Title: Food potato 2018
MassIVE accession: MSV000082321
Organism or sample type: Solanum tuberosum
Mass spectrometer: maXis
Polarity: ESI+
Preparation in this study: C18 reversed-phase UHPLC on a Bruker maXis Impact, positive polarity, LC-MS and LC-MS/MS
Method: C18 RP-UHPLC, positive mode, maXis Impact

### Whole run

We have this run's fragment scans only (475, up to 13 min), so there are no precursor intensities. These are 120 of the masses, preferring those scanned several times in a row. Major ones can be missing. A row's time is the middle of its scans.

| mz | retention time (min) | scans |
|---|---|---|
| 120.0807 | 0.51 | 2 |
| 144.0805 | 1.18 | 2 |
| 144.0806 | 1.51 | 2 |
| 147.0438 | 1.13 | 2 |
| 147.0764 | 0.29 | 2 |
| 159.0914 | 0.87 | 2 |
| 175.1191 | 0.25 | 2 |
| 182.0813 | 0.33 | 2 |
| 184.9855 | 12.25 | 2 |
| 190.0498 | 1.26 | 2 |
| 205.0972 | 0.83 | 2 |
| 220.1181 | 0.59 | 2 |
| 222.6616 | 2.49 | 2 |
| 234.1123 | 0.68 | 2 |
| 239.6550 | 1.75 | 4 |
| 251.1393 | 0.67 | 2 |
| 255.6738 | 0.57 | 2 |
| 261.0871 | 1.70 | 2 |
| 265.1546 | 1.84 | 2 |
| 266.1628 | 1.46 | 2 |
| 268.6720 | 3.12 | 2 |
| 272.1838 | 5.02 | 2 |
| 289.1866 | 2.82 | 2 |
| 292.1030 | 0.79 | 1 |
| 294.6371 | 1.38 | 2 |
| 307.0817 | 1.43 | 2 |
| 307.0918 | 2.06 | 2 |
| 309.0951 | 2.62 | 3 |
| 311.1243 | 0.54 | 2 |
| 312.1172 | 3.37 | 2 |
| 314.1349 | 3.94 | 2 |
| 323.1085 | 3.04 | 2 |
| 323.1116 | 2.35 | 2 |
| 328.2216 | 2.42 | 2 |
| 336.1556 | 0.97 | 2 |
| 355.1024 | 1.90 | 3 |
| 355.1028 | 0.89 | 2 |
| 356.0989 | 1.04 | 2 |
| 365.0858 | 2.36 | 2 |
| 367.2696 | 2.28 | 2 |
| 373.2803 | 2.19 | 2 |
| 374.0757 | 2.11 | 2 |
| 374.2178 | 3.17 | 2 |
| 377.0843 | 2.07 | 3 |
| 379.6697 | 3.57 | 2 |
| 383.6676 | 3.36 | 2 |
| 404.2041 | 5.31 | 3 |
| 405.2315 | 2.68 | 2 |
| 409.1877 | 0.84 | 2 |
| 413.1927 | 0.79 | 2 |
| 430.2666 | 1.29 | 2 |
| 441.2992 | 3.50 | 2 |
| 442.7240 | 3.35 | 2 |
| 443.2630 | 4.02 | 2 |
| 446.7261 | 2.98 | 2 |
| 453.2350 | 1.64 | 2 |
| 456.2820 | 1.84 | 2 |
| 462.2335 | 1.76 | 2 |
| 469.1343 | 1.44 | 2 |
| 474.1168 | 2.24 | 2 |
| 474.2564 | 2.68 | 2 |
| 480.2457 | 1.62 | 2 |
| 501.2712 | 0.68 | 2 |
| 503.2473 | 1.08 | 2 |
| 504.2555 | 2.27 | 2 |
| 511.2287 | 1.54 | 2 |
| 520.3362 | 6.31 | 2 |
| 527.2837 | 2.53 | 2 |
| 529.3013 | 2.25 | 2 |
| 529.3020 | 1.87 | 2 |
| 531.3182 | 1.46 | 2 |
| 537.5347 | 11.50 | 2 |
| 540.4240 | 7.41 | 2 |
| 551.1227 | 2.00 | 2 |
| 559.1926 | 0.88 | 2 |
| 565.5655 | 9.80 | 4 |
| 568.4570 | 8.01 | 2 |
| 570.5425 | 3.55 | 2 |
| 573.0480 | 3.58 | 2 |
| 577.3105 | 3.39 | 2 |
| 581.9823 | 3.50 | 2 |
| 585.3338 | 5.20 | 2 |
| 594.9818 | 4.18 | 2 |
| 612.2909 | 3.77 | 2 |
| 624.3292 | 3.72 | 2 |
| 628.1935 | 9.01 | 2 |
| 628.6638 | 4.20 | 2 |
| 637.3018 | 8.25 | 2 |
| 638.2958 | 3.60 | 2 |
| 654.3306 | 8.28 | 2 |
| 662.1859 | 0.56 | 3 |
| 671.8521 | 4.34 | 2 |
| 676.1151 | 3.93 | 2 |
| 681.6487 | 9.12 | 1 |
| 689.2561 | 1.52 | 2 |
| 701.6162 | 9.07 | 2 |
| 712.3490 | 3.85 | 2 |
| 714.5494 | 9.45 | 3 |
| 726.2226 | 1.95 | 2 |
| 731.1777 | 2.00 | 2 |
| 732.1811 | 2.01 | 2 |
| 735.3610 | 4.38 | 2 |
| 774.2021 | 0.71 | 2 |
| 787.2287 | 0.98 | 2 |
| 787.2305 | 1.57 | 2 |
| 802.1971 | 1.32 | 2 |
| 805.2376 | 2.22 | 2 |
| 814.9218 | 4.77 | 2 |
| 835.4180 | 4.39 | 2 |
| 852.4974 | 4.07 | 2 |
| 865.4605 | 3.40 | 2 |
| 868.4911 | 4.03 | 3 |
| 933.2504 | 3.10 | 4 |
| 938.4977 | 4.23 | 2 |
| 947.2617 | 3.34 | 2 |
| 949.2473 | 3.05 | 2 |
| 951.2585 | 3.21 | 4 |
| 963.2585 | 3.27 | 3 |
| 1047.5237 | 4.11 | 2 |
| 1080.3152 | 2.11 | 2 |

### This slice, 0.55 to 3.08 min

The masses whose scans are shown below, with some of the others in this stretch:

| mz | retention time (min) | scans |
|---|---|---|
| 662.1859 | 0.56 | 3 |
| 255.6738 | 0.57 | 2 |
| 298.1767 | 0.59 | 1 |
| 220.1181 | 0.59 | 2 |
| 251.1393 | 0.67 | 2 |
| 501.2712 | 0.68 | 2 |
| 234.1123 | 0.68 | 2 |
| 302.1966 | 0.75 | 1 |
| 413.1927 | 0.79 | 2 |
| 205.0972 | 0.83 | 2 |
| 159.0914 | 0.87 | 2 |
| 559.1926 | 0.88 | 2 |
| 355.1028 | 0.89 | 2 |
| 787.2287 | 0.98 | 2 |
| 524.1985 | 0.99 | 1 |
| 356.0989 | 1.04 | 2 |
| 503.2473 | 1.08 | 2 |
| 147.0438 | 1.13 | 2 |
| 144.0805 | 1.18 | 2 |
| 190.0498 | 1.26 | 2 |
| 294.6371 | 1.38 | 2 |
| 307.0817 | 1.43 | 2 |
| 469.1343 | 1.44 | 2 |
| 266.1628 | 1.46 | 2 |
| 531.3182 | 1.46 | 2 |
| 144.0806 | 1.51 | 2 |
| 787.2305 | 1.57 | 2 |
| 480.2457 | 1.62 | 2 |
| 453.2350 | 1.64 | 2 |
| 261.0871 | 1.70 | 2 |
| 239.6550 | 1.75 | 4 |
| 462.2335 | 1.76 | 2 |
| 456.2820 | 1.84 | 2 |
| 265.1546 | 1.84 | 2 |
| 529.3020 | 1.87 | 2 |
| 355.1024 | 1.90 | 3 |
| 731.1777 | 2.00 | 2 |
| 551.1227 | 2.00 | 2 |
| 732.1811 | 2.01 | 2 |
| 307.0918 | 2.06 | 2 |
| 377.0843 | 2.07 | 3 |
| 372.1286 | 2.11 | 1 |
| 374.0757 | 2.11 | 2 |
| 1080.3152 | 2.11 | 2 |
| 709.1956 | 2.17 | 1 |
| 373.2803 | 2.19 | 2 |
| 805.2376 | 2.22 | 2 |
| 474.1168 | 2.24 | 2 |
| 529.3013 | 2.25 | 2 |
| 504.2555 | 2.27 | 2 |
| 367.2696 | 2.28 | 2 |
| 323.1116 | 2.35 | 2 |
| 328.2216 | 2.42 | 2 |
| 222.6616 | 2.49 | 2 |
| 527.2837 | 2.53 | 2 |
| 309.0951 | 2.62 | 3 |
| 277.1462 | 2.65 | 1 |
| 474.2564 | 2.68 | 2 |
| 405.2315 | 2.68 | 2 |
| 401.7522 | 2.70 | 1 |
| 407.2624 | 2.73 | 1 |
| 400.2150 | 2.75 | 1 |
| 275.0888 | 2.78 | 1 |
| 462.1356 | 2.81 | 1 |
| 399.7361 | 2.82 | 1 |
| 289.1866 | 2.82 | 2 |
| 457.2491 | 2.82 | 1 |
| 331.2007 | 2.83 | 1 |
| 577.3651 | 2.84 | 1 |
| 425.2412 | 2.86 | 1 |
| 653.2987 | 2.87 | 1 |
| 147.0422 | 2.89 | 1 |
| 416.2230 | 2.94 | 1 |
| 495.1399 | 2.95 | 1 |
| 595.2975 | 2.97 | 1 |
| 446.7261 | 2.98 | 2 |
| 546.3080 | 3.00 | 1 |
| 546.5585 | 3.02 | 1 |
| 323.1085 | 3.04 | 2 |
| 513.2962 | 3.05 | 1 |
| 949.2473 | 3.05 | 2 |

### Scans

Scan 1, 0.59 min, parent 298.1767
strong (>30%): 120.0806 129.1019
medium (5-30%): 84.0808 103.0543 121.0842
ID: Ion formula probably C14H24N3O4+. Another ion of the same compound would help confirm this. Estimated probability 0.84.
Peaks: 84.0808 C5H10N+ | 103.0543 C8H7+ | 120.0806 C8H10N+

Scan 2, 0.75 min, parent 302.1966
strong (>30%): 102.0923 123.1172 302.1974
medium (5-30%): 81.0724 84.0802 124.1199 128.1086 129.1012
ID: Ion formula probably C15H28NO5+. A better scan would help confirm this.

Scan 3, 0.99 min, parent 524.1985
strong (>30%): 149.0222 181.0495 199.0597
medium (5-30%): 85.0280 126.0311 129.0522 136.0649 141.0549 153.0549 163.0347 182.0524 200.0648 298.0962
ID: Ion C21H34NO14+, likely [M+NH4]+ of C21H30O14; structure open. Estimated probability 0.76.
Peaks: 85.0280 C4H5O2+ | 141.0549 C7H9O3+ | 149.0222 C8H5O3+ | 153.0549 C8H9O3+ | 181.0495 C9H9O4+ | 199.0597 C9H11O5+

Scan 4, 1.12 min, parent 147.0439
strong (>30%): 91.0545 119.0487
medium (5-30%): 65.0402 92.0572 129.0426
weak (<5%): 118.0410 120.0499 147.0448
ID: Ion formula C9H7O2+; adduct and structure open. Estimated probability 1.00.
Peaks: 91.0545 C7H7+ (C2O2 lost) | 119.0487 C8H7O+ (CO lost) | 147.0448 C9H7O2+ precursor

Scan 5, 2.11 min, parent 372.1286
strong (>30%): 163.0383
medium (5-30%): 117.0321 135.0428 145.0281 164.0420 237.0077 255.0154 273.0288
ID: Putatively Chlorogenic Acid (C16H18O9, [M+NH4]+): O=C(C=Cc1ccc(O)c(O)c1)OC1CC(O)(C(=O)O)CC(O)C1O. Compound class: Organooxygen compounds.
Peaks: 145.0281 C9H5O2+ | 163.0383 C9H7O3+ caffeoyl acylium

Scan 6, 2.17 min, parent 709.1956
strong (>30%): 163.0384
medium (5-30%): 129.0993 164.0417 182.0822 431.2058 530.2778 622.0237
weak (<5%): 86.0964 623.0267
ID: Elutes with scan 5, and together they fit one molecule, C16H18O9, as [M+NH4]+ there and [2M+H]+ here. So this ion is probably C32H37O18+.
Peaks: 163.0384 C9H7O3+ | 431.2058 C24H31O7+

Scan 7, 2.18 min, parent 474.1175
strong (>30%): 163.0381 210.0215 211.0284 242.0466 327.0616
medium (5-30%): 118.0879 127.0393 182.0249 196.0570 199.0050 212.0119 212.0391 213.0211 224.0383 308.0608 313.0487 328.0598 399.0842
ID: Ion formula probably C18H24N3O10S+. Estimated probability 0.82.
Peaks: 127.0393 C6H7O3+ | 163.0381 C9H7O3+ | 196.0570 C4H10N3O6+ | 199.0050 C8H7O4S+ | 210.0215 C9H8NO3S+ | 212.0119 C7H6N3O3S+ | 212.0391 C5H10NO8+ | 213.0211 C9H9O4S+ | 242.0466 C10H12NO4S+ | 308.0608 C10H14NO10+ | 313.0487 C12H13N2O6S+ | 327.0616 C16H11N2O6+ | 328.0598 C12H14N3O6S+ | 399.0842 C16H19N2O8S+ (C2H5NO2 lost)

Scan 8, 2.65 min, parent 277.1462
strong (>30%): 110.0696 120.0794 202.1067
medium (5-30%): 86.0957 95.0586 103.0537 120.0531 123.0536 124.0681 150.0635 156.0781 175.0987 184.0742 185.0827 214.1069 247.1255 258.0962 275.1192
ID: By mass alone: 103.0537 C8H7+, 86.0957 C5H12N+.

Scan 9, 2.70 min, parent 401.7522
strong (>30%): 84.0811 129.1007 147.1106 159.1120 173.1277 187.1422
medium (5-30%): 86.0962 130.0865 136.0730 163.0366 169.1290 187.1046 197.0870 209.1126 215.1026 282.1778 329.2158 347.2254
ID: By mass alone: 130.0865 C6H12NO2+, 86.0962 C5H12N+, 84.0811 C5H10N+.

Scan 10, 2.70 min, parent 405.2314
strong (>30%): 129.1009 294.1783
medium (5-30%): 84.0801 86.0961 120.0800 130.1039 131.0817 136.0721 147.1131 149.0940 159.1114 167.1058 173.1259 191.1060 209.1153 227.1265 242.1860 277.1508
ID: Ion formula probably C17H33N4O7+. A better scan would help confirm this.

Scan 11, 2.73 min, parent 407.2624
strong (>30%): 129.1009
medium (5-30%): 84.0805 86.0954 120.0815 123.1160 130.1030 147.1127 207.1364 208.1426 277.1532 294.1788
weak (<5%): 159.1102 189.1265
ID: Ion formula C21H35N4O4+; adduct and structure open.

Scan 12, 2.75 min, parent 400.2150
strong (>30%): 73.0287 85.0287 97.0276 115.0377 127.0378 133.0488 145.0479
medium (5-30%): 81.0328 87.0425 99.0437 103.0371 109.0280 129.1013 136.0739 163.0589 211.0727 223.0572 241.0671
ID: Ion C16H34NO10+, likely [M+NH4]+ of C16H30O10; structure open. Estimated probability 0.96. Likely class: Fatty Acyls.
Chance of each structure for C16H30O10 [M+NH4]+: CC(C)CCOC1OC(COC2OCC(O)C(O)C2O)C(O)C(O)C1O 10% | CCCCCOC1OC(COC2OCC(O)C(O)C2O)C(O)C(O)C1O (in silico) 8% | something else 82%
Peaks: 73.0287 C3H5O2+ | 81.0328 C5H5O+ | 85.0287 C4H5O2+ | 97.0276 C5H5O2+ | 99.0437 C5H7O2+ | 109.0280 C6H5O2+ | 127.0378 C6H7O3+ | 133.0488 C5H9O4+ | 163.0589 C6H11O5+

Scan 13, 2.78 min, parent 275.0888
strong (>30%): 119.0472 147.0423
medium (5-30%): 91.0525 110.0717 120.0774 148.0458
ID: Candidate ion formulas, none certain: C13H16NaO5+ 0.09.

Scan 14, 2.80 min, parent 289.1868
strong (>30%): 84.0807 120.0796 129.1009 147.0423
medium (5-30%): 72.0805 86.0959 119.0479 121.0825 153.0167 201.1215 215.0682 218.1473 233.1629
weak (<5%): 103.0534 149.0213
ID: By mass alone: 86.0959 C5H12N+, 84.0807 C5H10N+, 72.0805 C4H10N+.

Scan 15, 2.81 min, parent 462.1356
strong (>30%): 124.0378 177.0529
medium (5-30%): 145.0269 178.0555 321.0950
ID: Unknown.

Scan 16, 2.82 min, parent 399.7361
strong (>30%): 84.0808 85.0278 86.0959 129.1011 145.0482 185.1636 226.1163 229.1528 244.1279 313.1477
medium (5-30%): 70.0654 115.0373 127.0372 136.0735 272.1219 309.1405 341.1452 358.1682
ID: By mass alone: 86.0959 C5H12N+, 85.0278 C4H5O2+, 84.0808 C5H10N+, 70.0654 C4H8N+.

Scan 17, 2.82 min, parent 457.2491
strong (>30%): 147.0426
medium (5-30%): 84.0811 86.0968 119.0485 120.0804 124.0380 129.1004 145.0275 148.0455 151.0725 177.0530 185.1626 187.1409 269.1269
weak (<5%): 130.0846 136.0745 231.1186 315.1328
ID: By mass alone: 120.0804 C8H10N+, 86.0968 C5H12N+, 84.0811 C5H10N+.

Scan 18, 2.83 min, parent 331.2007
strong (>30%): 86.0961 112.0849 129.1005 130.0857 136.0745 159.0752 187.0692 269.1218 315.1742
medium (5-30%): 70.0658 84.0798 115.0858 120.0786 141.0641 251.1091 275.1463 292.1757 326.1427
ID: By mass alone: 115.0858 C5H11N2O+, 86.0961 C5H12N+, 84.0798 C5H10N+, 70.0658 C4H8N+.

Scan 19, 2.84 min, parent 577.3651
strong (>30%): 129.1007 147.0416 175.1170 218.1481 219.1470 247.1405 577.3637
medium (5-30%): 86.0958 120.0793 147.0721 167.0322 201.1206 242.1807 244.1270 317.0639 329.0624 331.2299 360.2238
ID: By mass alone: 86.0958 C5H12N+.

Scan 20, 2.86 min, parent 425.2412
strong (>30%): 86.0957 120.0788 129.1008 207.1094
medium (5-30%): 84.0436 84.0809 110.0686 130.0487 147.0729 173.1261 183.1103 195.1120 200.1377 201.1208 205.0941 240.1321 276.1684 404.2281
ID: By mass alone: 86.0957 C5H12N+, 84.0809 C5H10N+, 84.0436 C4H6NO+.

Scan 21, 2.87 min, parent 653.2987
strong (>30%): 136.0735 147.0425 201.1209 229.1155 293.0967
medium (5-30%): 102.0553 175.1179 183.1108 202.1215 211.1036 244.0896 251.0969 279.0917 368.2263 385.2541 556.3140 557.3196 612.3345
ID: By mass alone: 102.0553 C4H8NO2+.

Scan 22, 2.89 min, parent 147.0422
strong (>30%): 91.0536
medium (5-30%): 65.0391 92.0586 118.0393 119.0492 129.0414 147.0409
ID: By mass alone: 118.0393 C6H4N3+, 91.0536 C7H7+, 65.0391 C5H5+.

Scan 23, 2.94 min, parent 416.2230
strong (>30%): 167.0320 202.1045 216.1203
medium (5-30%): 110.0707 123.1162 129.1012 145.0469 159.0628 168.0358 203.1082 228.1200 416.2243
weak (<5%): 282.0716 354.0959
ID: By mass alone: 123.1162 C9H15+, 110.0707 C5H8N3+.

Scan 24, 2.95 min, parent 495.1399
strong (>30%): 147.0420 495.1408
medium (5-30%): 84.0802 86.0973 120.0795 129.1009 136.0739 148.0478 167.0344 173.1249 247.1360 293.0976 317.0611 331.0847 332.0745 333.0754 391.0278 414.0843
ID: By mass alone: 84.0802 C5H10N+.

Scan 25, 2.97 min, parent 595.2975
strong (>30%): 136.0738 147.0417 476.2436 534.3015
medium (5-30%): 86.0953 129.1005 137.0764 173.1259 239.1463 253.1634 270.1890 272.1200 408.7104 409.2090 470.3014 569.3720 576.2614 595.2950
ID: By mass alone: 86.0953 C5H12N+.

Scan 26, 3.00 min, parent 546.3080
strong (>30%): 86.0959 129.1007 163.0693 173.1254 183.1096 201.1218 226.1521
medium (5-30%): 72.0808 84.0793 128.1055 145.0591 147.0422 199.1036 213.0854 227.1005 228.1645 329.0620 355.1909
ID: By mass alone: 86.0959 C5H12N+, 72.0808 C4H10N+.

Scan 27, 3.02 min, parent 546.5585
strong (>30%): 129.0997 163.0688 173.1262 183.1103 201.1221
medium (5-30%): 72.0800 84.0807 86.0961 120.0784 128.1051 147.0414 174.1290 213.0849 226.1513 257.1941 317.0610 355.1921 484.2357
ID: By mass alone: 86.0961 C5H12N+, 84.0807 C5H10N+, 72.0800 C4H10N+.

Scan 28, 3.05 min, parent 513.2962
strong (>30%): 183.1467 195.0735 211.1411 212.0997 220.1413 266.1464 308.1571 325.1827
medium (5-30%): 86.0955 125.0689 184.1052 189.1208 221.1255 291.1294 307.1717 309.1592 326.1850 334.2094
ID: By mass alone: 86.0955 C5H12N+.

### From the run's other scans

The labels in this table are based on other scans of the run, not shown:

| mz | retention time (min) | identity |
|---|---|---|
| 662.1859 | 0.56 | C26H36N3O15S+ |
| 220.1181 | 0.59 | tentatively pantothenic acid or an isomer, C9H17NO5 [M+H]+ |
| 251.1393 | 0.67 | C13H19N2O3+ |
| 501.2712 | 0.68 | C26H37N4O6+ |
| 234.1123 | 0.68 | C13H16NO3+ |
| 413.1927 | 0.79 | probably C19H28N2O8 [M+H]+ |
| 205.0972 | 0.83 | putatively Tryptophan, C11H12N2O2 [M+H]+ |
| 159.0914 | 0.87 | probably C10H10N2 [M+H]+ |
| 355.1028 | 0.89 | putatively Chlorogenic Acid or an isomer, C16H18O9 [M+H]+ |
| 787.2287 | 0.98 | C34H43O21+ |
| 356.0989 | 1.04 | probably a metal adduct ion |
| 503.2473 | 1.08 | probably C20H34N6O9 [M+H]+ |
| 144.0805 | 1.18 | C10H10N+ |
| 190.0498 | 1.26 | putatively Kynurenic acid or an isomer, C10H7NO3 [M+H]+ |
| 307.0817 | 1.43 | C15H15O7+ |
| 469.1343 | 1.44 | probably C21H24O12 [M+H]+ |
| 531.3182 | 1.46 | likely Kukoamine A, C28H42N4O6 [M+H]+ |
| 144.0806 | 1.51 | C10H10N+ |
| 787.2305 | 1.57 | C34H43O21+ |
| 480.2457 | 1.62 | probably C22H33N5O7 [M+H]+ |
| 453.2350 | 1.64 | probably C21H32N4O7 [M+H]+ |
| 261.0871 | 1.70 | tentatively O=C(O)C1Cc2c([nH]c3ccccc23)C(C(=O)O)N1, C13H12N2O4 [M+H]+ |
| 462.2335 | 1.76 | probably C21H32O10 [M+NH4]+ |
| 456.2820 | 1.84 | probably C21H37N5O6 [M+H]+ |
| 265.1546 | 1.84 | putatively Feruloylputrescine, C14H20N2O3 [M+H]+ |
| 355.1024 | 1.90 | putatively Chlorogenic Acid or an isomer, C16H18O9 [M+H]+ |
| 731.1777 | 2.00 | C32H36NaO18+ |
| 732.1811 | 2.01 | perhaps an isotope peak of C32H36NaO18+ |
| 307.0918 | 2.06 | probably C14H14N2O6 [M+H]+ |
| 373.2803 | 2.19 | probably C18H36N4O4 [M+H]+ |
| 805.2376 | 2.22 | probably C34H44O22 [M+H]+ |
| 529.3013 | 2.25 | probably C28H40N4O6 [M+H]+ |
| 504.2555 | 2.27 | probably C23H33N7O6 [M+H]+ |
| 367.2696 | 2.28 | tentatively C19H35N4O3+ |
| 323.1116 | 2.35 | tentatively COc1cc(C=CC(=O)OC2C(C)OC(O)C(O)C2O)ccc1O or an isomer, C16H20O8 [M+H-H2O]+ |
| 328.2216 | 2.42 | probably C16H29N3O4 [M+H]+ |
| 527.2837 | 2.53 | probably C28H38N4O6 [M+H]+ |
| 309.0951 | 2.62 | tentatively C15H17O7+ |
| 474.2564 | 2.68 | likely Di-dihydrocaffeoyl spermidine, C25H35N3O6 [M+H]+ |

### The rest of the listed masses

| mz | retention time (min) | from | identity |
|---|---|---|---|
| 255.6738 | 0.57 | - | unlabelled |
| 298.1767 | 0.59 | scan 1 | tentatively C14H24N3O4+ |
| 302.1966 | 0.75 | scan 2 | tentatively C15H28NO5+ |
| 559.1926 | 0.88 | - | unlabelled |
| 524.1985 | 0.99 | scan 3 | probably C21H30O14 [M+NH4]+ |
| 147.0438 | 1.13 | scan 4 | C9H7O2+ |
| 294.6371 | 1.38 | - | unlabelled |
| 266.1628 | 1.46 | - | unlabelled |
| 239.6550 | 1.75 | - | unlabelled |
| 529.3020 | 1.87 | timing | probably [2M+H]+ of the molecule that gives 265.1546 (putatively Feruloylputrescine) |
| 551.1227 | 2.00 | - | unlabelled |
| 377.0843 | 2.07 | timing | probably [M+Na]+ of the molecule that gives 372.1286 (putatively Chlorogenic Acid) |
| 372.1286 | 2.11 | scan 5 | putatively Chlorogenic Acid, C16H18O9 [M+NH4]+ |
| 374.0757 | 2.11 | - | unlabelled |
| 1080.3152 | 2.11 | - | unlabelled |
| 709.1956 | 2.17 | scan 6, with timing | probably [2M+H]+ of the molecule that gives 372.1286 (putatively Chlorogenic Acid) |
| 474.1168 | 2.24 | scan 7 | tentatively C18H24N3O10S+ |
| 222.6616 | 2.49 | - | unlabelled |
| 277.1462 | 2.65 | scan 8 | unlabelled |
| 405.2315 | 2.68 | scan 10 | tentatively C17H33N4O7+ |
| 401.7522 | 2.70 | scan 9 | unlabelled |
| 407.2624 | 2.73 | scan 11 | probably C21H35N4O4+ |
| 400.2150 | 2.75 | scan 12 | probably C16H30O10 [M+NH4]+ |
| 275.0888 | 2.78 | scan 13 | unlabelled |
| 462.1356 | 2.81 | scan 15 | unlabelled |
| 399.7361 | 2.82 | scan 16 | unlabelled |
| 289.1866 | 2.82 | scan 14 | unlabelled |
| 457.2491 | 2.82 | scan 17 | unlabelled |
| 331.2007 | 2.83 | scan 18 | unlabelled |
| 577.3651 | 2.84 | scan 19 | unlabelled |
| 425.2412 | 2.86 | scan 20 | unlabelled |
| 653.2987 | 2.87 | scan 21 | unlabelled |
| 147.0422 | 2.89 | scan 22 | unlabelled |
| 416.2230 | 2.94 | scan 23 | unlabelled |
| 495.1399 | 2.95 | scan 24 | unlabelled |
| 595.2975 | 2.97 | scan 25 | unlabelled |
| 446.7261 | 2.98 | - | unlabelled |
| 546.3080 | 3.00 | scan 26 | unlabelled |
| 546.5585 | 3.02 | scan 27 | unlabelled |
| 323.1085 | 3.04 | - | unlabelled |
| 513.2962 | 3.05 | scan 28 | unlabelled |
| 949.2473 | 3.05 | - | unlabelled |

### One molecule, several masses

- At 1.84 min, 2 masses probably come from one molecule, putatively Feruloylputrescine (C14H20N2O3): 265.1546 [M+H]+ and 529.3020 [2M+H]+.
- At 2.11 min, 3 masses probably come from one molecule, putatively Chlorogenic Acid (C16H18O9): 372.1286 [M+NH4]+, 377.0843 [M+Na]+ and 709.1956 [2M+H]+.